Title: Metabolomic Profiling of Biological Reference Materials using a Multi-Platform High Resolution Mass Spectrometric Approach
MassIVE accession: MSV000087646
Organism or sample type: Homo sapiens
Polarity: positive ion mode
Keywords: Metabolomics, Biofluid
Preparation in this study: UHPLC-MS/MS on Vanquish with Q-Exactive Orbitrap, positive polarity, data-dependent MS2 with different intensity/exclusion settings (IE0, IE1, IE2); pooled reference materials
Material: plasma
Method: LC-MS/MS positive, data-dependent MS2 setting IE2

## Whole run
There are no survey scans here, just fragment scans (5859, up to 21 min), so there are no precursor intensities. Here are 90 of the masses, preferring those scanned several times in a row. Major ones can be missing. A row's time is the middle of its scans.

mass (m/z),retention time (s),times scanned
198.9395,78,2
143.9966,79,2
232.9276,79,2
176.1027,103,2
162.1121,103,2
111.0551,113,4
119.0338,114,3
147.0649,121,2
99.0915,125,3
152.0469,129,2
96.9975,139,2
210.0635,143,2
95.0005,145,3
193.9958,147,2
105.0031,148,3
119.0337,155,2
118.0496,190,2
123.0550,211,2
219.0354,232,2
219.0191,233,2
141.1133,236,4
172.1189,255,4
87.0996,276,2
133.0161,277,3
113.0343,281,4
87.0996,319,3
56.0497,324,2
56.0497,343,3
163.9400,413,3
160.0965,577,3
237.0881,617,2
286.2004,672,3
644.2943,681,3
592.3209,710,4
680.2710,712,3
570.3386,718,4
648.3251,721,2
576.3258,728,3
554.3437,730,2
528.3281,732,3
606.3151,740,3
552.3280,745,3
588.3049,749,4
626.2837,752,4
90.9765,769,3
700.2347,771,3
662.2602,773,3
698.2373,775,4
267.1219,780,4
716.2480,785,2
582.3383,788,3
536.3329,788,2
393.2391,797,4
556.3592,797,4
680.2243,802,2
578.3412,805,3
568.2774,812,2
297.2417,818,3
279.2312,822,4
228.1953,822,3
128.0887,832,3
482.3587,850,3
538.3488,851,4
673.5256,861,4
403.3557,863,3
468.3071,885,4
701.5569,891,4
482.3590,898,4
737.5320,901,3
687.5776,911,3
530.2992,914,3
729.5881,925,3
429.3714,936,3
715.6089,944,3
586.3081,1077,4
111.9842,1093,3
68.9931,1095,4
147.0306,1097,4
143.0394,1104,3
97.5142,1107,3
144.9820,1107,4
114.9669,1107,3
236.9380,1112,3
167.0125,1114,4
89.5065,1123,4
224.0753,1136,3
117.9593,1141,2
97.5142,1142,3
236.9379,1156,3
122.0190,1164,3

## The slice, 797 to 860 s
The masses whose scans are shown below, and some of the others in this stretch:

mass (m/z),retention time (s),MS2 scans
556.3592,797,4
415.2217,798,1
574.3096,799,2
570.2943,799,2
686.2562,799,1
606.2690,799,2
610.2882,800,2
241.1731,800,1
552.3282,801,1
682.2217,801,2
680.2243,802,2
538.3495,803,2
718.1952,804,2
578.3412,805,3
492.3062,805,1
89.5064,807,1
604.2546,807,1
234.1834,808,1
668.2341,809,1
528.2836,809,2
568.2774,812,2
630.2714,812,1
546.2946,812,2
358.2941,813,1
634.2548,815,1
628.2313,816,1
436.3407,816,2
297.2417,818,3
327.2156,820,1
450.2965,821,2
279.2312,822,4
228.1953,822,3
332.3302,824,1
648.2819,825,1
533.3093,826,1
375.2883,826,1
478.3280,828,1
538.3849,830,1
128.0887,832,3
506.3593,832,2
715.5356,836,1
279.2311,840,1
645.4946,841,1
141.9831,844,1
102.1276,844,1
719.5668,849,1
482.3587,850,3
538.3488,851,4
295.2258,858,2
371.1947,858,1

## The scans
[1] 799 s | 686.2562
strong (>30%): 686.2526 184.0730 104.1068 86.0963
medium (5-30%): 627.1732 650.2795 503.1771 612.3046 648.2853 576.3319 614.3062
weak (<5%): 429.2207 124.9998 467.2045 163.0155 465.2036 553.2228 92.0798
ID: Losses from the precursor: HCl to 650.2795. Small ions: 104.1068 C5H14NO+, 86.0963 C5H12N+.

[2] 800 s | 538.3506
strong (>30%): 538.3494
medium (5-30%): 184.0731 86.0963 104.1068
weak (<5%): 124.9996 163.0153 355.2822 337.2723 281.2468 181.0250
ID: Probably LPC 18:1;O, C26H52NO8P, as [M+H]+. Confidence 0.89.
Fragment ions: m/z 86.0963 C5H12N+ | m/z 104.1068 C5H14NO+ | m/z 124.9996 C2H6O4P+ | m/z 163.0153 C5H8O4P+ | m/z 184.0731 C5H15NO4P+ | m/z 337.2723 C21H37O3+ | m/z 538.3494 C26H53NO8P+ (precursor)

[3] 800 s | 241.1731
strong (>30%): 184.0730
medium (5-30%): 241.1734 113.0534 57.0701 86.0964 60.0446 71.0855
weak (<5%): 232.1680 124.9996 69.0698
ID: Small ions: 86.0964 C5H12N+, 71.0855 C5H11+, 57.0701 C4H9+.

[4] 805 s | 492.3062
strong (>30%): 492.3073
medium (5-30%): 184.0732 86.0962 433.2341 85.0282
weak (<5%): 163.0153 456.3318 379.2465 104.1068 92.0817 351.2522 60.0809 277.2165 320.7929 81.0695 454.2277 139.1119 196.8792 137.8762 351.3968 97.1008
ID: Probably LPC 16:2, C24H46NO7P, as [M+H]+. Confidence 0.71.
Fragment ions: m/z 60.0809 C3H10N+ | m/z 81.0695 C6H9+ | m/z 85.0282 C4H5O2+ | m/z 86.0962 C5H12N+ | m/z 97.1008 C7H13+ | m/z 104.1068 C5H14NO+ | m/z 139.1119 C9H15O+ | m/z 163.0153 C5H8O4P+ | m/z 184.0732 C5H15NO4P+ | m/z 277.2165 C18H29O2+ | m/z 351.2522 C21H35O4+ | m/z 433.2341 C21H38O7P+ loss of C3H9N | m/z 492.3073 C24H47NO7P+ (precursor)

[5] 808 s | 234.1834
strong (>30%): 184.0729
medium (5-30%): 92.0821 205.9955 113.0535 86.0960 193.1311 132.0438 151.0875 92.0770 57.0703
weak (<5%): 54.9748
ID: Small ions: 86.0960 C5H12N+, 57.0703 C4H9+.

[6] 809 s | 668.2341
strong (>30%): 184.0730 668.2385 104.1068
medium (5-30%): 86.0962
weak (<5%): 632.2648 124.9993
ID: Small ions: 104.1068 C5H14NO+, 86.0962 C5H12N+.

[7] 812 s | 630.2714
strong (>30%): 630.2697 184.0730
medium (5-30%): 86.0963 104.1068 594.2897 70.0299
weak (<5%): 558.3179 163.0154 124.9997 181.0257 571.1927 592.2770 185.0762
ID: Small ions: 104.1068 C5H14NO+, 86.0963 C5H12N+.

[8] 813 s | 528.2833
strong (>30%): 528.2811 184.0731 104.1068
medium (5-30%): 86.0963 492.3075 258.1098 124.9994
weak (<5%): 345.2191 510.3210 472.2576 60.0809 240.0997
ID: Losses from the precursor: HCl to 492.3075. Small ions: 104.1068 C5H14NO+, 86.0963 C5H12N+.

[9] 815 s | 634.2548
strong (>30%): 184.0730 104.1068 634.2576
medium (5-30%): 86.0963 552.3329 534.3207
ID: Small ions: 104.1068 C5H14NO+, 86.0963 C5H12N+.

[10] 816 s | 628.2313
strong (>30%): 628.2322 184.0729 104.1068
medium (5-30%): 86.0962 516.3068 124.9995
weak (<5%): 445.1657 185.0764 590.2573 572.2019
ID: Small ions: 104.1068 C5H14NO+, 86.0962 C5H12N+.

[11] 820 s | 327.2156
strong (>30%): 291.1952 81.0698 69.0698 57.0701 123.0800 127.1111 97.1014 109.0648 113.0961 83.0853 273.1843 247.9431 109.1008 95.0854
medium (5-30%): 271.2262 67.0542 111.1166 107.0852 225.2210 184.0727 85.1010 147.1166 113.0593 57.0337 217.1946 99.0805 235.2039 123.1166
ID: Ion formula probably C18H31O5+. Confidence 0.80.
Fragment ions: m/z 57.0337 C3H5O+ | m/z 57.0701 C4H9+ | m/z 67.0542 C5H7+ | m/z 69.0698 C5H9+ | m/z 81.0698 C6H9+ | m/z 83.0853 C6H11+ | m/z 85.1010 C6H13+ | m/z 95.0854 C7H11+ | m/z 97.1014 C7H13+ | m/z 99.0805 C6H11O+ | m/z 107.0852 C8H11+ | m/z 109.0648 C7H9O+ | m/z 109.1008 C8H13+ | m/z 111.1166 C8H15+ | m/z 113.0593 C6H9O2+ | m/z 113.0961 C7H13O+ | m/z 123.0800 C8H11O+ | m/z 123.1166 C9H15+ | m/z 127.1111 C8H15O+ | m/z 147.1166 C11H15+ | m/z 217.1946 C16H25+ | m/z 225.2210 C15H29O+ | m/z 271.2262 C16H31O3+ loss of C2O2 | m/z 273.1843 C18H25O2+ loss of 3 H2O | m/z 291.1952 C18H27O3+ loss of 2 H2O

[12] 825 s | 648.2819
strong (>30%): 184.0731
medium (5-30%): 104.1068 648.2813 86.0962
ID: Small ions: 104.1068 C5H14NO+, 86.0962 C5H12N+.

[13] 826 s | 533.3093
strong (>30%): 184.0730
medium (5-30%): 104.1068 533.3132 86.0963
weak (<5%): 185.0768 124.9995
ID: Small ions: 104.1068 C5H14NO+, 86.0963 C5H12N+.

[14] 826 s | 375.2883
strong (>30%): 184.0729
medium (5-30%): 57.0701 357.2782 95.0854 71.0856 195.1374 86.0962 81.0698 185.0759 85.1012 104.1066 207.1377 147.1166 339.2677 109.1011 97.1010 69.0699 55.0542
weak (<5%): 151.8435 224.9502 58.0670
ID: Losses from the precursor: H2O to 357.2782. Small ions: 147.1166 C11H15+, 109.1011 C8H13+, 104.1066 C5H14NO+, 97.1010 C7H13+, 95.0854 C7H11+, 86.0962 C5H12N+, 85.1012 C6H13+, 81.0698 C6H9+, 71.0856 C5H11+, 69.0699 C5H9+, 57.0701 C4H9+, 55.0542 C4H7+.

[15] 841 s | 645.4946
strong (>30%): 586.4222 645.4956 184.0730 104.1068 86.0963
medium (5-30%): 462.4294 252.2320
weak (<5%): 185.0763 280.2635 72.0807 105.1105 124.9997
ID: Probably SM 30:2;O2, C35H69N2O6P, as [M+H]+. Confidence 0.87.
Fragment ions: m/z 72.0807 C4H10N+ | m/z 86.0963 C5H12N+ | m/z 104.1068 C5H14NO+ | m/z 184.0730 C5H15NO4P+ | m/z 252.2320 C16H30NO+ | m/z 280.2635 C18H34NO+ | m/z 462.4294 C30H56NO2+ | m/z 586.4222 C32H61NO6P+ loss of C3H9N | m/z 645.4956 C35H70N2O6P+ (precursor)

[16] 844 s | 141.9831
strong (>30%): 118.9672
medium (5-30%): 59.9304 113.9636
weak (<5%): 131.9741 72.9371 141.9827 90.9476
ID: Reads as inorganic or metal-containing ion. Confidence 0.80.

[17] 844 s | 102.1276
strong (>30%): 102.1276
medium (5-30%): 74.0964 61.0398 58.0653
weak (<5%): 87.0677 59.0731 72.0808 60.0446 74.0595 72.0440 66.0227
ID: Ion formula probably C6H16N+. This spectrum alone may not be enough to confirm it. Confidence 0.81.
Candidates for C6H15N [M+H]+, with the chance of each: Triethylamine, CCN(CC)CC, p=53% | other, p=47%
Fragment ions: m/z 58.0653 C3H8N+ loss of C3H8 | m/z 72.0808 C4H10N+ loss of C2H6 | m/z 74.0964 C4H12N+ loss of C2H4 | m/z 102.1276 C6H16N+ (precursor)

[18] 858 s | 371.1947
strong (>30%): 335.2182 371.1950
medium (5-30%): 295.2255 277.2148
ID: Ion formula probably C18H33ClNaO4+. Confidence 0.67.
Candidates for C18H33ClO4 [M+Na]+, with the chance of each: CCC(Cl)C1OC(C)(CC(CC)C(O)CC(=O)OC)CC1CC, p=10% | other, p=90%
Fragment ions: m/z 277.2148 C18H29O2+ | m/z 295.2255 C18H31O3+ | m/z 335.2182 C18H32NaO4+ loss of HCl | m/z 371.1950 C18H33ClNaO4+ (precursor)

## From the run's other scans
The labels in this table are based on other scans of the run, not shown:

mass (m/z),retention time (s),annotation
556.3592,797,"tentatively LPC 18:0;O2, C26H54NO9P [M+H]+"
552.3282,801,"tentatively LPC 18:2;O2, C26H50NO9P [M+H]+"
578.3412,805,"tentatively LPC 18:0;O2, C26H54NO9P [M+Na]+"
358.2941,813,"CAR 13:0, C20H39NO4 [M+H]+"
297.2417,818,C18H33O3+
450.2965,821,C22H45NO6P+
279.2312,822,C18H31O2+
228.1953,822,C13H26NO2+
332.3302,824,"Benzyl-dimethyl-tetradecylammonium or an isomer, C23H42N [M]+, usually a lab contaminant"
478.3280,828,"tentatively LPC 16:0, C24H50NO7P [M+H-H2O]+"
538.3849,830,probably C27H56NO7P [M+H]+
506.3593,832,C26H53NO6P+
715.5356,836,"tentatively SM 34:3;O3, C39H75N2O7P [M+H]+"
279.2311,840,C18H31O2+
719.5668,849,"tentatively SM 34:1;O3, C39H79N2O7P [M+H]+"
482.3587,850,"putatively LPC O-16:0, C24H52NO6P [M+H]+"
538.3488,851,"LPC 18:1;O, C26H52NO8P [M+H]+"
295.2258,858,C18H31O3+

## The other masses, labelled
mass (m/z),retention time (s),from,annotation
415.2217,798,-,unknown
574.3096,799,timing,probably [M+Na]+ of the molecule that gives 552.3282 (tentatively LPC 18:2;O2)
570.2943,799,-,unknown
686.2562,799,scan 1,unknown
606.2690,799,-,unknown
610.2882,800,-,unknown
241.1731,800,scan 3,unknown
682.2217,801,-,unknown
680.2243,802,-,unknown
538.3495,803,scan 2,"likely LPC 18:1;O, C26H52NO8P [M+H]+"
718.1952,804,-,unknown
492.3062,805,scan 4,"likely LPC 16:2, C24H46NO7P [M+H]+"
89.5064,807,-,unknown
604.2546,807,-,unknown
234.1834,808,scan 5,unknown
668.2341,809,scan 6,unknown
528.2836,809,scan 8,unknown
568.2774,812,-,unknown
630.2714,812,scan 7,unknown
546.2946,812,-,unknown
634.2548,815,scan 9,unknown
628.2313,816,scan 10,unknown
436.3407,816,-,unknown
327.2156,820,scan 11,tentatively C18H31O5+
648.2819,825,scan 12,unknown
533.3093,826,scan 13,unknown
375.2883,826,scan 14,unknown
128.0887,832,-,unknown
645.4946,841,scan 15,"likely SM 30:2;O2, C35H69N2O6P [M+H]+"
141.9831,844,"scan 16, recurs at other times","probably an inorganic or metal-containing ion (perhaps background, or a peak's tail)"
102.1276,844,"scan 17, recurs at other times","tentatively C6H16N+ (perhaps background, or a peak's tail)"
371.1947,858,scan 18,tentatively C18H33ClNaO4+

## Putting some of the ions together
- At 801 s, 2 masses probably come from one molecule, tentatively LPC 18:2;O2 (C26H50NO9P): 552.3282 [M+H]+ and 574.3096 [M+Na]+.